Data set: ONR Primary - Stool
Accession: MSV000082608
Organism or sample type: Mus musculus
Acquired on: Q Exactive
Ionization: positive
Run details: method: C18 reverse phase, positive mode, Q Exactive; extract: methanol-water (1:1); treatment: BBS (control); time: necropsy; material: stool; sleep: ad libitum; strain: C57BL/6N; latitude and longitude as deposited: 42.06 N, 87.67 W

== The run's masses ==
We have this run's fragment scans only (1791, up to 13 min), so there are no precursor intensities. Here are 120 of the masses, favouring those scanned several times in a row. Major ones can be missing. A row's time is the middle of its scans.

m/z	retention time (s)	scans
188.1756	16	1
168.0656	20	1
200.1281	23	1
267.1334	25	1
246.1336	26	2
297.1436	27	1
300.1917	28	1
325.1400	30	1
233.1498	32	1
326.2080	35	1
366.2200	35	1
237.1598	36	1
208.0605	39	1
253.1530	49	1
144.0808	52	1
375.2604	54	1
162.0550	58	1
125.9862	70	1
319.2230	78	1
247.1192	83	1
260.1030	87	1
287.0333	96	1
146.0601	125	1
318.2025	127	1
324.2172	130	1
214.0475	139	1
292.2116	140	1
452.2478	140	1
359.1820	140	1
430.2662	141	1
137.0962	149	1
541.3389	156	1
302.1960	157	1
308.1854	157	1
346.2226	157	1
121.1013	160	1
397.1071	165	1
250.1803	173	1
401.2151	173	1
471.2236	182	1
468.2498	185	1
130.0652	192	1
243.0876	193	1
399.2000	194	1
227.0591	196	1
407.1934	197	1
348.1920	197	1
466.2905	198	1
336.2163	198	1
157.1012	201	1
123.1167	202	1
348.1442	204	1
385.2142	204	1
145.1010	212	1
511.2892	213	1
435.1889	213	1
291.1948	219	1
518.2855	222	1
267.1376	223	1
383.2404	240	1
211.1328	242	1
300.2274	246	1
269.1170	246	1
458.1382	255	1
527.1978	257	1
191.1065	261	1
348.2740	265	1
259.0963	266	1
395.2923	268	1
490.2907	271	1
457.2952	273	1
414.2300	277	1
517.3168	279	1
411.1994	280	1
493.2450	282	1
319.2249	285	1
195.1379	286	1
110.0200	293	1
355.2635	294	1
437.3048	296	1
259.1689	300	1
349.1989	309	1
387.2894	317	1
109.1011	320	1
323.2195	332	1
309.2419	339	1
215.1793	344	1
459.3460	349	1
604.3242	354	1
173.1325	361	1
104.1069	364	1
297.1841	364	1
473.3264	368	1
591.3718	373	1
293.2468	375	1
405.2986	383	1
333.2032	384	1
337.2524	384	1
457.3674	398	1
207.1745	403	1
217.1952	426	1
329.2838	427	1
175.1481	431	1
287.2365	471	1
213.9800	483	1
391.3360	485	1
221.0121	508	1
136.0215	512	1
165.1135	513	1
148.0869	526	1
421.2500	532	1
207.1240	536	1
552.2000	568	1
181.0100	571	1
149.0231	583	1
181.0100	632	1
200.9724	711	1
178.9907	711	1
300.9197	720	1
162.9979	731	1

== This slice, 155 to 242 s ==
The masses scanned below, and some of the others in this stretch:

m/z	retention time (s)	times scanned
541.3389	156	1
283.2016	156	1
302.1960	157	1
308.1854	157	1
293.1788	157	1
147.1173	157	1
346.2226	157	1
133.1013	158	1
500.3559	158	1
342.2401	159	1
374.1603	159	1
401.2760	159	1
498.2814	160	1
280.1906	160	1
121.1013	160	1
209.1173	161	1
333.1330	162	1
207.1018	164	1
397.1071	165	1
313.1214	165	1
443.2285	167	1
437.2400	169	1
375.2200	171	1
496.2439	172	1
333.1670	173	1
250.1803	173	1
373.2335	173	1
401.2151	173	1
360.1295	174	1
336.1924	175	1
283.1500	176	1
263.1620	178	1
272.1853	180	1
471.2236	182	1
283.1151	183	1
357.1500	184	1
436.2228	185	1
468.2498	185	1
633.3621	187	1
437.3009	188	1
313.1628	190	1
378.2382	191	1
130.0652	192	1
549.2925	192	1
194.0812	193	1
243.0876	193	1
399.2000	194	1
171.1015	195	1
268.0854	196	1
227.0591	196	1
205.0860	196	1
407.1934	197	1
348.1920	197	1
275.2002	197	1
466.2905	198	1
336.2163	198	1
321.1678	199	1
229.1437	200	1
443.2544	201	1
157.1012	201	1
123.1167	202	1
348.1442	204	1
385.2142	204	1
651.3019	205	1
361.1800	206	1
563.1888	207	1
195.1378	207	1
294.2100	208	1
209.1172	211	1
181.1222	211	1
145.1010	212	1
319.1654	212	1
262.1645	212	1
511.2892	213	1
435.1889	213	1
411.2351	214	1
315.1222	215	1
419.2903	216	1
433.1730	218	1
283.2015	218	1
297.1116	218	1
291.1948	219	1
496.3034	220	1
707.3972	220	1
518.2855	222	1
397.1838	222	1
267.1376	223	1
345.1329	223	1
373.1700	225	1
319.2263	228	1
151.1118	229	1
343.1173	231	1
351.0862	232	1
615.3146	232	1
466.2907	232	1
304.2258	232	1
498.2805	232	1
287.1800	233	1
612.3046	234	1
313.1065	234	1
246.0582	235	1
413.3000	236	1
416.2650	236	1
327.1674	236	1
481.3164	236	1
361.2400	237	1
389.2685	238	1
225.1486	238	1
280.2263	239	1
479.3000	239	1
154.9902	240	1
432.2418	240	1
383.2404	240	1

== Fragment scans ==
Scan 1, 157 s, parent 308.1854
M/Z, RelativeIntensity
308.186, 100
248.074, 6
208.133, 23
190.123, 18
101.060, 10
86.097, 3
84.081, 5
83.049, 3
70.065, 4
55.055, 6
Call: Tentative composition C17H26NO4+. This scan alone may not settle the call. (p = 0.75).
Assigned peaks: 308.186 = C17H26NO4+ precursor | 208.133 = C12H18NO2+ | 190.123 = C12H16NO+ | 101.060 = C5H9O2+ | 86.097 = C5H12N+ | 84.081 = C5H10N+ | 83.049 = C5H7O+ | 70.065 = C4H8N+ | 55.055 = C4H7+

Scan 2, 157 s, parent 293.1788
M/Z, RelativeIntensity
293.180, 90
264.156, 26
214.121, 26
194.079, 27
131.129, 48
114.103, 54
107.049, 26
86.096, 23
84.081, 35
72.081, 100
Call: By mass alone: 131.129 C5H15N4+, 114.103 C5H12N3+, 86.096 C5H12N+, 84.081 C5H10N+, 72.081 C4H10N+. Often a marker: 86.096 (leucine or isoleucine immonium), 84.081 (lysine or pipecolate immonium); isomers are possible.

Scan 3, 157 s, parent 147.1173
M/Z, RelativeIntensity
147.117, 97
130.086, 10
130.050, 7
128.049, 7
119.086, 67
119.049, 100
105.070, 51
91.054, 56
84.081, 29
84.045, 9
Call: Mass differences fit C2H4 to 119.086, C3H6 to 105.070, C4H8 to 91.054. By mass alone: 119.086 C9H11+, 105.070 C8H9+, 91.054 C7H7+. Often a marker: 91.054 (benzyl or tropylium); isomers are possible.

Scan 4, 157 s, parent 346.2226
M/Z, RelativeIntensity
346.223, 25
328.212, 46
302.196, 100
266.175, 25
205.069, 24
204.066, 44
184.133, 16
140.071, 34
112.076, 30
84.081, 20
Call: Tentative composition C17H32NO6+. This scan alone may not settle the call. (p = 0.72).
Assigned peaks: 346.223 = C17H32NO6+ precursor | 328.212 = C17H30NO5+ (H2O lost) | 302.196 = C15H28NO5+ (C2H4O lost) | 266.175 = C15H24NO3+ | 184.133 = C10H18NO2+ | 140.071 = C7H10NO2+ | 112.076 = C6H10NO+ | 84.081 = C5H10N+

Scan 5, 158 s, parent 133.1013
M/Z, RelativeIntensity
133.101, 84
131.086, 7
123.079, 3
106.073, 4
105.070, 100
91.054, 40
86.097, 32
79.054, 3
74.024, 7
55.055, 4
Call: Mass differences fit C2H4 to 105.070, C3H6 to 91.054. By mass alone: 131.086 C10H11+, 105.070 C8H9+, 91.054 C7H7+. Often a marker: 91.054 (benzyl or tropylium); isomers are possible.

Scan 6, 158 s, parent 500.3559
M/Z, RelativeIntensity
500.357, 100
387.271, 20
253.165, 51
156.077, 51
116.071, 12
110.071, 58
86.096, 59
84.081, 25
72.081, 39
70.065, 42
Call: Likely formula C23H45N7O5 ([M+H]+, ion C23H46N7O5+). (p = 0.77).
Assigned peaks: 500.357 = C23H46N7O5+ precursor | 387.271 = C17H35N6O4+ | 253.165 = C12H21N4O2+ | 156.077 = C6H10N3O2+ | 116.071 = C5H10NO2+ | 110.071 = C5H8N3+ | 86.096 = C5H12N+ | 84.081 = C5H10N+ | 72.081 = C4H10N+ | 70.065 = C4H8N+

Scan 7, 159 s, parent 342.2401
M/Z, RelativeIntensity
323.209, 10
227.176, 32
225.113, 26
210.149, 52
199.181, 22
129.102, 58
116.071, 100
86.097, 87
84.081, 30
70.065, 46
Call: Likely formula C17H31N3O4 ([M+H]+, ion C17H32N3O4+). (p = 0.70).
Assigned peaks: 227.176 = C12H23N2O2+ | 225.113 = C12H17O4+ | 210.149 = C12H20NO2+ | 199.181 = C11H23N2O+ | 129.102 = C6H13N2O+ | 116.071 = C5H10NO2+ | 86.097 = C5H12N+ | 84.081 = C5H10N+ | 70.065 = C4H8N+

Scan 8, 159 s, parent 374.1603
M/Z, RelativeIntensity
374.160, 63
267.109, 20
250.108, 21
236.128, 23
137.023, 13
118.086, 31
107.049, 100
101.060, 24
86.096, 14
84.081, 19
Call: Tentative composition C20H24NO6+. (p = 0.68).
Chance of each structure for C20H23NO6 [M+H]+: O=C(O)CCCCNC(Cc1ccc(O)cc1)C(=O)c1ccc(O)cc1O (in silico), p=0.12 | none of these, p=0.88
Assigned peaks: 374.160 = C20H24NO6+ precursor | 267.109 = C13H17NO5+• | 250.108 = C13H16NO4+ | 236.128 = C13H18NO3+ | 137.023 = C7H5O3+ | 118.086 = C5H12NO2+ | 107.049 = C7H7O+ | 101.060 = C5H9O2+ | 86.096 = C5H12N+ | 84.081 = C5H10N+

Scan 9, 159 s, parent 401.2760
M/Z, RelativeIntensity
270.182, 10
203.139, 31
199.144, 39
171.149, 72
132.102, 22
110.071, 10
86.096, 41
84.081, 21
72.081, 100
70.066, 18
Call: Likely formula C19H36N4O5 ([M+H]+, ion C19H37N4O5+). (p = 0.99).
Chance of each structure for C19H36N4O5 [M+H]+: CCC(C)C(NC(=O)C(NC(=O)C(N)C(C)C)C(C)C)C(=O)NC(C)C(=O)O, p=0.13 | CCC(C)C(NC(=O)C(C)NC(=O)C(NC(=O)C(N)C(C)C)C(C)C)C(=O)O (in silico), p=0.06 | CC(C)CC(NC(=O)C(C)NC(=O)C(NC(=O)C(N)C(C)C)C(C)C)C(=O)O (in silico), p=0.05 | none of these, p=0.76
Assigned peaks: 203.139 = C9H19N2O3+ | 199.144 = C10H19N2O2+ | 171.149 = C9H19N2O+ | 132.102 = C6H14NO2+ | 110.071 = C5H8N3+ | 86.096 = C5H12N+ | 84.081 = C5H10N+ | 72.081 = C4H10N+ | 70.066 = C4H8N+

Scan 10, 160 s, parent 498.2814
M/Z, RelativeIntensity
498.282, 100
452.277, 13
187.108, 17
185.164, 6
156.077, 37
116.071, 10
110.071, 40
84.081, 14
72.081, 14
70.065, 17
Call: Tentative composition C24H40N3O8+. This scan alone may not settle the call. (p = 0.68).
Assigned peaks: 498.282 = C24H40N3O8+ precursor | 452.277 = C23H38N3O6+ (CH2O2 lost) | 187.108 = C8H15N2O3+ | 185.164 = C10H21N2O+ | 156.077 = C6H10N3O2+ | 116.071 = C5H10NO2+ | 110.071 = C5H8N3+ | 84.081 = C5H10N+ | 72.081 = C4H10N+ | 70.065 = C4H8N+

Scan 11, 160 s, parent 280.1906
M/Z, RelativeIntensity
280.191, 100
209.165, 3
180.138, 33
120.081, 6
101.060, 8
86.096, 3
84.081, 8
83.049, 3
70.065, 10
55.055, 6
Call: Ion formula C16H26NO3+; adduct and structure open. (p = 0.99).
Assigned peaks: 280.191 = C16H26NO3+ precursor | 180.138 = C11H18NO+ | 120.081 = C8H10N+ | 101.060 = C5H9O2+ | 86.096 = C5H12N+ | 84.081 = C5H10N+ | 83.049 = C5H7O+ | 70.065 = C4H8N+ | 55.055 = C4H7+

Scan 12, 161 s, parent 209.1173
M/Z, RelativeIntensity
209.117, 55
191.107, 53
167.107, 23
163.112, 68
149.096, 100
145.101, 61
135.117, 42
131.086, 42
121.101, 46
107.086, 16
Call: [M+H-H2O]+ of C12H18O4; a weak lead is 12-hydroxyjasmonic acid, O=C(O)CC1CCC(=O)C1CC=CCCO or something close to it. (p = 0.63).
Chance of each structure for C12H18O4 [M+H-H2O]+: 12-hydroxyjasmonic acid, O=C(O)CC1CCC(=O)C1CC=CCCO, p=0.22 | 4'-hydroxyjasmonic acid, CC(O)C=CCC1C(=O)CCC1CC(=O)O, p=0.06 | none of these, p=0.72
Assigned peaks: 209.117 = C12H17O3+ precursor | 191.107 = C12H15O2+ (H2O lost) | 167.107 = C10H15O2+ (C2H2O lost) | 163.112 = C11H15O+ (CH2O2 lost) | 149.096 = C10H13O+ (C2H4O2 lost) | 145.101 = C11H13+ (CH2O2 + H2O lost) | 135.117 = C10H15+ (C2H2O3 lost) | 131.086 = C10H11+ (C2H6O3 lost) | 121.101 = C9H13+ (C3H4O3 lost) | 107.086 = C8H11+

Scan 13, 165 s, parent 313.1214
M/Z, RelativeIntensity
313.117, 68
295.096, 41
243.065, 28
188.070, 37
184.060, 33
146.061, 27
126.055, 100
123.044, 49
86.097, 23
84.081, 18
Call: By mass alone: 126.055 C6H8NO2+, 123.044 C7H7O2+, 86.097 C5H12N+, 84.081 C5H10N+. Often a marker: 86.097 (leucine or isoleucine immonium), 84.081 (lysine or pipecolate immonium); isomers are possible.

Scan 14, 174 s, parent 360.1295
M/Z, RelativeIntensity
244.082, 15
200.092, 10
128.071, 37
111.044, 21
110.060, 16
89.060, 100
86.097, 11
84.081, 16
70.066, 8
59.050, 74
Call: Formula candidates: C15H22NO9+ 0.67. If C15H22NO9+: assigned product ions: 244.082 C10H14NO6+, 200.092 C9H14NO4+, 111.044 C6H7O2+, 89.060 C4H9O2+, 59.050 C3H7O+.

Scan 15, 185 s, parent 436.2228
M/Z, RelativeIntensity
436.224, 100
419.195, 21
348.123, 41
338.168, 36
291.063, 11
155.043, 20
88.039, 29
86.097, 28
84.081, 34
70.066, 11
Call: Likely formula C25H29N3O4 ([M+H]+, ion C25H30N3O4+). This scan alone may not settle the call. (p = 0.82).
Chance of each structure for C25H29N3O4 [M+H]+: Cadabicine, O=C1C=Cc2ccc(O)c(c2)Oc2ccc(cc2)C=CC(=O)NCCCNCCCCN1, p=0.19 | O=C1C=Cc2ccc(cc2)Oc2cc(ccc2O)C=CC(=O)NCCCNCCCCN1 (in silico), p=0.08 | none of these, p=0.73
Assigned peaks: 436.224 = C25H30N3O4+ precursor | 419.195 = C25H27N2O4+ (NH3 lost) | 348.123 = C21H18NO4+ (C4H12N2 lost) | 291.063 = C16H9N3O3+• | 88.039 = C3H6NO2+ | 86.097 = C5H12N+ | 84.081 = C5H10N+ | 70.066 = C4H8N+

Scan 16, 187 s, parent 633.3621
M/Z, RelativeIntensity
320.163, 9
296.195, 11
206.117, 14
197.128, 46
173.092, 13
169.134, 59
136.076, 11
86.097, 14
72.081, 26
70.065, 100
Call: Likely formula C31H48N6O8 ([M+H]+, ion C31H49N6O8+). (p = 0.88). Class: Polypeptides.
Chance of each structure for C31H48N6O8 [M+H]+: CC(C)C(NC(=O)C(NC(=O)C(NC(=O)C1CCCN1C(=O)C(Cc1ccc(O)cc1)NC(=O)CN)C(C)C)C(C)C)C(=O)O (in silico), p=0.22 | none of these, p=0.78
Assigned peaks: 206.117 = C12H16NO2+ | 197.128 = C10H17N2O2+ | 173.092 = C7H13N2O3+ | 169.134 = C9H17N2O+ | 136.076 = C8H10NO+ | 86.097 = C5H12N+ | 72.081 = C4H10N+ | 70.065 = C4H8N+

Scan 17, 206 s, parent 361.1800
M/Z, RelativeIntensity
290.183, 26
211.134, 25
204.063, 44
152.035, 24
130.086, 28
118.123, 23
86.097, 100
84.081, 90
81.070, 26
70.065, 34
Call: By mass alone: 118.123 C6H16NO+, 86.097 C5H12N+, 84.081 C5H10N+, 81.070 C6H9+, 70.065 C4H8N+. Often a marker: 86.097 (leucine or isoleucine immonium), 84.081 (lysine or pipecolate immonium), 70.065 (proline immonium); isomers are possible.

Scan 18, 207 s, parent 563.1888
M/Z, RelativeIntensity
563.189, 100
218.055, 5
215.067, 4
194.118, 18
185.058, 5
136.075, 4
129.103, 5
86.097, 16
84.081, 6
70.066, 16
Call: By mass alone: 129.103 C6H13N2O+, 86.097 C5H12N+, 84.081 C5H10N+, 70.066 C4H8N+. Often a marker: 86.097 (leucine or isoleucine immonium), 84.081 (lysine or pipecolate immonium), 70.066 (proline immonium); isomers are possible.

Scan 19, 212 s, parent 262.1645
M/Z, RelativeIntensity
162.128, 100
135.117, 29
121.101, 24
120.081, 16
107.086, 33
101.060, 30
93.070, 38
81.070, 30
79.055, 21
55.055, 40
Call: Tentative composition C12H24NO5+. (p = 0.53).
Assigned peaks: 162.128 = C11H16N+ | 135.117 = C10H15+ | 121.101 = C9H13+ | 120.081 = C8H10N+ | 107.086 = C8H11+ | 101.060 = C5H9O2+ | 93.070 = C7H9+ | 81.070 = C6H9+ | 79.055 = C6H7+ | 55.055 = C4H7+

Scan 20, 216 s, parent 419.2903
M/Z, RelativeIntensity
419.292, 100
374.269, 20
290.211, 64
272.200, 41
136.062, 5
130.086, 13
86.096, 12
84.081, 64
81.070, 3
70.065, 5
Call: Mass differences fit CH3NO to 374.269. Formula candidates: C24H39N2O4+ 0.88. The first would be C24H38N2O4 as [M+H]+. If C24H39N2O4+: fragment formulas: 374.269 C23H36NO3+, 290.211 C18H28NO2+, 272.200 C18H26NO+, 130.086 C6H12NO2+, 86.096 C5H12N+, 84.081 C5H10N+, 81.070 C6H9+, 70.065 C4H8N+.

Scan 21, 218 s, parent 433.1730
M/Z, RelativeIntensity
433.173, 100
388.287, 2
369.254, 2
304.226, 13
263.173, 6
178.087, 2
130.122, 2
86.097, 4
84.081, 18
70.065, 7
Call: Tentative composition C23H26N2NaO5+. This scan alone may not settle the call. (p = 0.69).
Assigned peaks: 433.173 = C23H26N2NaO5+ precursor | 178.087 = C10H12NO2+ | 130.122 = C7H16NO+ | 86.097 = C5H12N+ | 84.081 = C5H10N+ | 70.065 = C4H8N+

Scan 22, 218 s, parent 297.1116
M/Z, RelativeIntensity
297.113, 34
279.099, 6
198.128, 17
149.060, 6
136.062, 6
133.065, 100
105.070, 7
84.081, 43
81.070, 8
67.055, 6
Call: By mass alone: 136.062 C5H6N5+, 105.070 C8H9+, 84.081 C5H10N+, 81.070 C6H9+, 67.055 C5H7+. Often a marker: 84.081 (lysine or pipecolate immonium); isomers are possible. Formula candidates: C10H21N2O6S+ 0.16.

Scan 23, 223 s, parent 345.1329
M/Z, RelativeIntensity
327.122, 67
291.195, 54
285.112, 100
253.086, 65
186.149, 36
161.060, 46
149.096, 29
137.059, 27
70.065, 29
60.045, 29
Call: Mass differences fit H2O to 327.122, C2H4O2 to 285.112. By mass alone: 149.096 C10H13O+, 70.065 C4H8N+, 60.045 C2H6NO+. Often a marker: 70.065 (proline immonium); isomers are possible.

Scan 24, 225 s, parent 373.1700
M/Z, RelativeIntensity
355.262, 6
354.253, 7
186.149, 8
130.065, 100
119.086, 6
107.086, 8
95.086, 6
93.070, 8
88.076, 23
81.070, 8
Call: By mass alone: 130.065 C9H8N+, 119.086 C9H11+, 107.086 C8H11+, 95.086 C7H11+, 93.070 C7H9+, 88.076 C4H10NO+, 81.070 C6H9+. Often a marker: 130.065 (indole methylene); isomers are possible.

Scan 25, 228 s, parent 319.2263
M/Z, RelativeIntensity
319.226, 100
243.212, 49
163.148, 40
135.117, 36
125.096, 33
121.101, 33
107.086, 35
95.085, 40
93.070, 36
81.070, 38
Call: By mass alone: 163.148 C12H19+, 135.117 C10H15+, 125.096 C8H13O+, 121.101 C9H13+, 107.086 C8H11+, 95.085 C7H11+, 93.070 C7H9+, 81.070 C6H9+.

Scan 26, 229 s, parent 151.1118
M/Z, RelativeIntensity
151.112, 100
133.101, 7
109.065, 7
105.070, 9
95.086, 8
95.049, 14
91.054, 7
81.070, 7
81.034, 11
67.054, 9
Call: [M+H-H2O]+ of C10H16O2; a weak lead is (5-pentylfuran-2-yl)methanol, CCCCCc1ccc(CO)o1 or something close to it. (p = 0.51).
Chance of each structure for C10H16O2 [M+H-H2O]+: (5-pentylfuran-2-yl)methanol, CCCCCc1ccc(CO)o1, p=0.49 | none of these, p=0.51
Assigned peaks: 151.112 = C10H15O+ precursor | 133.101 = C10H13+ (H2O lost) | 109.065 = C7H9O+ (C3H6 lost) | 105.070 = C8H9+ (C2H6O lost) | 95.086 = C7H11+ (C3H4O lost) | 95.049 = C6H7O+ (C4H8 lost) | 91.054 = C7H7+ (C3H8O lost) | 81.070 = C6H9+ (C4H6O lost) | 81.034 = C5H5O+ (C5H10 lost) | 67.054 = C5H7+ (C5H8O lost)

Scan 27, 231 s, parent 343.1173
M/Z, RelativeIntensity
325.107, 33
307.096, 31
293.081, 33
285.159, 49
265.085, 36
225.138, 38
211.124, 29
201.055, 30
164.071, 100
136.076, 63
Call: Tentative composition C19H19O6+.

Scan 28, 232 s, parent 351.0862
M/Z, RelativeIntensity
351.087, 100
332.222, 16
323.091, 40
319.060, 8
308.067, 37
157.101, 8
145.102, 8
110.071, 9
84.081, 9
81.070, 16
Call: Mass differences fit CO to 323.091, CH4O to 319.060. By mass alone: 145.102 C11H13+, 110.071 C5H8N3+, 84.081 C5H10N+, 81.070 C6H9+. Often a marker: 110.071 (histidine immonium), 84.081 (lysine or pipecolate immonium); isomers are possible.

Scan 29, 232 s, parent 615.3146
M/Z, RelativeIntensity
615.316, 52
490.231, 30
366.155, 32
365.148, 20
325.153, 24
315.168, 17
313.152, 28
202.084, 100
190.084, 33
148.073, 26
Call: [M+Na]+ of C33H44N4O6; best candidate, uncertain: Urobilinogen, CCC1=C(C)C(Cc2[nH]c(Cc3[nH]c(CC4NC(=O)C(C)=C4CC)c(C)c3CCC(=O)O)c(CCC(=O)O)c2C)NC1=O. (p = 0.64). Class: Tetrapyrroles and derivatives.
Chance of each structure for C33H44N4O6 [M+Na]+: Urobilinogen, CCC1=C(C)C(Cc2[nH]c(Cc3[nH]c(CC4NC(=O)C(C)=C4CC)c(C)c3CCC(=O)O)c(CCC(=O)O)c2C)NC1=O, p=0.64 | CCC1=C(C)C(Cc2[nH]c(Cc3[nH]c(CC4NC(=O)C(CC)=C4C)c(C)c3CCC(=O)O)c(CCC(=O)O)c2C)NC1=O, p=0.04 | none of these, p=0.32
Assigned peaks: 615.316 = C33H44N4NaO6+ precursor | 490.231 = C26H33N3NaO5+ | 325.153 = C17H22N2NaO3+ | 202.084 = C10H13NNaO2+ | 190.084 = C9H13NNaO2+ | 148.073 = C7H11NNaO+

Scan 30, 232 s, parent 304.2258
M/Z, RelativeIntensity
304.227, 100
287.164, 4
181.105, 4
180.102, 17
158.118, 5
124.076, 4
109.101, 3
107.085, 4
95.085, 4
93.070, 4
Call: Tentative composition C19H30NO2+. (p = 0.79).
Assigned peaks: 304.227 = C19H30NO2+ precursor | 180.102 = C10H14NO2+ | 158.118 = C8H16NO2+ | 124.076 = C7H10NO+ | 109.101 = C8H13+ | 107.085 = C8H11+ | 95.085 = C7H11+ | 93.070 = C7H9+

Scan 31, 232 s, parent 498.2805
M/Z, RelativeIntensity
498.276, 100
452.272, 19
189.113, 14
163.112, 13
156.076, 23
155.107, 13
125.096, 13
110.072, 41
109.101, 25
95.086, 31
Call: Formula candidates: C24H40N3O8+ 0.78. The first would be C24H39N3O8 as [M+H]+. If C24H40N3O8+: assigned product ions: 189.113 C9H17O4+, 163.112 C11H15O+, 156.076 C6H10N3O2+, 155.107 C9H15O2+, 125.096 C8H13O+, 110.072 C5H8N3+, 109.101 C8H13+, 95.086 C7H11+.

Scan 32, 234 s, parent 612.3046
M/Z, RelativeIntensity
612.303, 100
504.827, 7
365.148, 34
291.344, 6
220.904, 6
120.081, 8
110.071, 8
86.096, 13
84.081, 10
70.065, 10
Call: Likely formula C34H43N3O6 ([M+Na]+, ion C34H43N3NaO6+). This ion alone may not settle the call. (p = 0.72).
Assigned peaks: 612.303 = C34H43N3NaO6+ precursor | 365.148 = C19H22N2NaO4+ | 120.081 = C8H10N+ | 110.071 = C5H8N3+ | 86.096 = C5H12N+ | 84.081 = C5H10N+ | 70.065 = C4H8N+

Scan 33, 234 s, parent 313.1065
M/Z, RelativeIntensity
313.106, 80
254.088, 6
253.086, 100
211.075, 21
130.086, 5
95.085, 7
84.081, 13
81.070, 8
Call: Mass differences fit C2H4O2 to 253.086. By mass alone: 130.086 C6H12NO2+, 95.085 C7H11+, 84.081 C5H10N+, 81.070 C6H9+. Formula candidates: C10H21N2O7S+ 0.12.

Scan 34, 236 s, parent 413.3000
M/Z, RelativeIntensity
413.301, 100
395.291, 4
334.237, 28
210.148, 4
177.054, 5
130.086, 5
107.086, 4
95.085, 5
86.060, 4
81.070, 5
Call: Tentative composition C22H41N2O5+. This scan alone may not settle the call. (p = 0.79).
Assigned peaks: 413.301 = C22H41N2O5+ precursor | 395.291 = C22H39N2O4+ (H2O lost) | 334.237 = C20H32NO3+ | 210.148 = C12H20NO2+ | 177.054 = C10H9O3+ | 130.086 = C6H12NO2+ | 107.086 = C8H11+ | 95.085 = C7H11+ | 86.060 = C4H8NO+ | 81.070 = C6H9+

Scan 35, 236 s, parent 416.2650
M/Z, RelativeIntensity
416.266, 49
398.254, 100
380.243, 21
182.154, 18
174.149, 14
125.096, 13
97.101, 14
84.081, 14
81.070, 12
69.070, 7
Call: Tentative composition C21H38NO7+. (p = 0.50).
Assigned peaks: 416.266 = C21H38NO7+ precursor | 398.254 = C21H36NO6+ (H2O lost) | 380.243 = C21H34NO5+ (2 H2O lost) | 182.154 = C11H20NO+ | 174.149 = C9H20NO2+ | 125.096 = C8H13O+ | 97.101 = C7H13+ | 84.081 = C5H10N+ | 81.070 = C6H9+ | 69.070 = C5H9+

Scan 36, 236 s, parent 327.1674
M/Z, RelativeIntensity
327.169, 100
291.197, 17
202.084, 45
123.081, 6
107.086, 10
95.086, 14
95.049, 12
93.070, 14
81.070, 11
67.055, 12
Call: Tentative composition C17H24N2NaO3+. This scan alone may not settle the call. (p = 0.81).
Assigned peaks: 327.169 = C17H24N2NaO3+ precursor | 202.084 = C10H13NNaO2+ | 123.081 = C8H11O+ | 107.086 = C8H11+ | 95.086 = C7H11+ | 95.049 = C6H7O+ | 93.070 = C7H9+ | 81.070 = C6H9+ | 67.055 = C5H7+

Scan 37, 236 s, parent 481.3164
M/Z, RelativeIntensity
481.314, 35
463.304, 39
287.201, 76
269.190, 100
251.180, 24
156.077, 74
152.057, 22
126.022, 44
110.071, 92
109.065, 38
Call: By mass alone: 156.077 C6H10N3O2+, 110.071 C5H8N3+, 109.065 C7H9O+. Often a marker: 110.071 (histidine immonium); isomers are possible.

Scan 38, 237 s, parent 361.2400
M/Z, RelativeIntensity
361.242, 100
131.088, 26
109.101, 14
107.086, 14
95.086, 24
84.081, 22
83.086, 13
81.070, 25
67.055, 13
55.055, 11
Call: By mass alone: 109.101 C8H13+, 107.086 C8H11+, 95.086 C7H11+, 84.081 C5H10N+, 83.086 C6H11+, 81.070 C6H9+, 67.055 C5H7+, 55.055 C4H7+. Often a marker: 84.081 (lysine or pipecolate immonium); isomers are possible.

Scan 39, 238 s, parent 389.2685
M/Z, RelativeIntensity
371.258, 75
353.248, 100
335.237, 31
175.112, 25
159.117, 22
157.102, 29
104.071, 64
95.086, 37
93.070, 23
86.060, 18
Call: Tentative composition C24H37O4+. (p = 0.76). Class: Steroids and steroid derivatives.
Assigned peaks: 371.258 = C24H35O3+ (H2O lost) | 353.248 = C24H33O2+ (2 H2O lost) | 335.237 = C24H31O+ (3 H2O lost) | 175.112 = C12H15O+ | 159.117 = C12H15+ | 157.102 = C12H13+ | 95.086 = C7H11+ | 93.070 = C7H9+

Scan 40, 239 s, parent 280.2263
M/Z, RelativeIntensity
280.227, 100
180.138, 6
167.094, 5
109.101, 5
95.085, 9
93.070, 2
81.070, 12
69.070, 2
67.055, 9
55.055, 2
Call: Ion formula C17H30NO2+; adduct and structure open. This scan alone may not settle the call. (p = 0.92).
Assigned peaks: 280.227 = C17H30NO2+ precursor | 180.138 = C11H18NO+ | 167.094 = C9H13NO2+• | 109.101 = C8H13+ | 95.085 = C7H11+ | 93.070 = C7H9+ | 81.070 = C6H9+ | 69.070 = C5H9+ | 67.055 = C5H7+ | 55.055 = C4H7+

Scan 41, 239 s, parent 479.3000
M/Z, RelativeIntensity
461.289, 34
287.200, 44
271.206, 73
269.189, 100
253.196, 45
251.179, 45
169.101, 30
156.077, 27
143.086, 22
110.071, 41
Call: Mass differences fit H2O to 461.289. By mass alone: 169.101 C13H13+, 156.077 C6H10N3O2+, 143.086 C11H11+, 110.071 C5H8N3+. Often a marker: 110.071 (histidine immonium); isomers are possible. Formula candidates: C28H39N4O3+ 0.09.

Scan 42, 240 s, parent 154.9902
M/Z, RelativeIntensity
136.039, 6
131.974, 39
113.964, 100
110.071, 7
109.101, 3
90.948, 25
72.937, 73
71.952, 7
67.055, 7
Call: Likely inorganic or metal-containing ion. (p = 0.80)

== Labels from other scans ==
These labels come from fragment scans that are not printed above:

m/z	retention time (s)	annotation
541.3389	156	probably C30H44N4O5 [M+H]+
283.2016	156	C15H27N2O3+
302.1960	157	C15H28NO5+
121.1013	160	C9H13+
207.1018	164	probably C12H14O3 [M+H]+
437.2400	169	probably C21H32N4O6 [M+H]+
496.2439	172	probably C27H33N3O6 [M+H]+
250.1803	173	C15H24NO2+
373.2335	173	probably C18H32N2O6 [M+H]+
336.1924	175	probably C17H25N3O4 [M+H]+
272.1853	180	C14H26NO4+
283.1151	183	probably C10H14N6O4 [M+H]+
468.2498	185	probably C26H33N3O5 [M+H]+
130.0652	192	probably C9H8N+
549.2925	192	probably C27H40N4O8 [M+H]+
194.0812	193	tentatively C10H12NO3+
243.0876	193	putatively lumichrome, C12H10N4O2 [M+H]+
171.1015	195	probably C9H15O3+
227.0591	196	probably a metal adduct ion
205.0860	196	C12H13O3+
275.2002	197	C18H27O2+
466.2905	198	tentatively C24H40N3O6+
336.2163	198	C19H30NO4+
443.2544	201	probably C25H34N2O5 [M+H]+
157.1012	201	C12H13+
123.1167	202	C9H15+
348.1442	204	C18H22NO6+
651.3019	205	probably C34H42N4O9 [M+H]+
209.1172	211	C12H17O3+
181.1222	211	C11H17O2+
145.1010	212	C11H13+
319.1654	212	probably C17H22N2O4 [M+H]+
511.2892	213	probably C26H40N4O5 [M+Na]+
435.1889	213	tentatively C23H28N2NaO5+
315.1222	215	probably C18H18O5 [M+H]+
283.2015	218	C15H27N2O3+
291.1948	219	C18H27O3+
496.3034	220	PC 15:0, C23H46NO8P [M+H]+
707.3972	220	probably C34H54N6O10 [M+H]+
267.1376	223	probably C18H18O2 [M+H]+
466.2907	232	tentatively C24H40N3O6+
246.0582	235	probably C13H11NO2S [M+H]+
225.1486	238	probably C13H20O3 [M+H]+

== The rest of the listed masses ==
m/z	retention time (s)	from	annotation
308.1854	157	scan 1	tentatively C17H26NO4+
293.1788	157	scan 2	unknown
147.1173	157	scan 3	unknown
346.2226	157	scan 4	tentatively C17H32NO6+
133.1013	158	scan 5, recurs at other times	unknown (perhaps background, or a peak's tail)
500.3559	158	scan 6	probably C23H45N7O5 [M+H]+
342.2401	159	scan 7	probably C17H31N3O4 [M+H]+
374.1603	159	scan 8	tentatively C20H24NO6+
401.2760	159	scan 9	probably C19H36N4O5 [M+H]+
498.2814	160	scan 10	tentatively C24H40N3O8+
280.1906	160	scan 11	C16H26NO3+
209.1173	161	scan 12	tentatively 12-hydroxyjasmonic acid or an isomer, C12H18O4 [M+H-H2O]+
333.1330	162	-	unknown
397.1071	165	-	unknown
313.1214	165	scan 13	unknown
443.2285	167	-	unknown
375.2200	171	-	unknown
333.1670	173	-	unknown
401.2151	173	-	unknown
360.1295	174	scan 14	unknown
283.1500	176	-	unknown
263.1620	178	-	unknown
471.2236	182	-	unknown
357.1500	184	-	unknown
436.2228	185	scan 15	probably C25H29N3O4 [M+H]+
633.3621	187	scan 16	probably C31H48N6O8 [M+H]+
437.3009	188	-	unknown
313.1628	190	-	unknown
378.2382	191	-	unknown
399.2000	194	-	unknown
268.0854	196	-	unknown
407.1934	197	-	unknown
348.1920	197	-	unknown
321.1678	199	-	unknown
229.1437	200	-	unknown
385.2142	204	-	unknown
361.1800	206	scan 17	unknown
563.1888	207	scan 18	unknown
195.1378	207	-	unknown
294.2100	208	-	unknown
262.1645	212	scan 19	tentatively C12H24NO5+
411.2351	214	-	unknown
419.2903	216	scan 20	unknown
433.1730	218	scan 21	tentatively C23H26N2NaO5+
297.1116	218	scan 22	unknown
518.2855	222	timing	probably [M+Na]+ of the molecule that gives 496.3034 (PC 15:0)
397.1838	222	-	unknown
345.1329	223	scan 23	unknown
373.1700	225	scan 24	unknown
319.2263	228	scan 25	unknown
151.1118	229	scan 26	tentatively (5-pentylfuran-2-yl)methanol or an isomer, C10H16O2 [M+H-H2O]+
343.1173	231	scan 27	tentatively C19H19O6+
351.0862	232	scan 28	unknown
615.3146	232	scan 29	tentatively Urobilinogen, C33H44N4O6 [M+Na]+
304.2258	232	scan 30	tentatively C19H30NO2+
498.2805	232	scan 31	unknown
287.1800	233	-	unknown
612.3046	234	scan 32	probably C34H43N3O6 [M+Na]+
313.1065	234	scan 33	unknown
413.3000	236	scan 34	tentatively C22H41N2O5+
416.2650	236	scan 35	tentatively C21H38NO7+
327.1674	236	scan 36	tentatively C17H24N2NaO3+
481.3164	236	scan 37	unknown
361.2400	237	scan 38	unknown
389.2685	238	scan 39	tentatively C24H37O4+
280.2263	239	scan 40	probably C17H30NO2+
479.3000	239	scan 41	unknown
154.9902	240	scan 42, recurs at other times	probably an inorganic or metal-containing ion (perhaps background, or a peak's tail)
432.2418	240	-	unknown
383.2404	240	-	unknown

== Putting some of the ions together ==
- At 220 s, 2 masses probably come from one molecule, PC 15:0 (C23H46NO8P): 496.3034 [M+H]+ and 518.2855 [M+Na]+.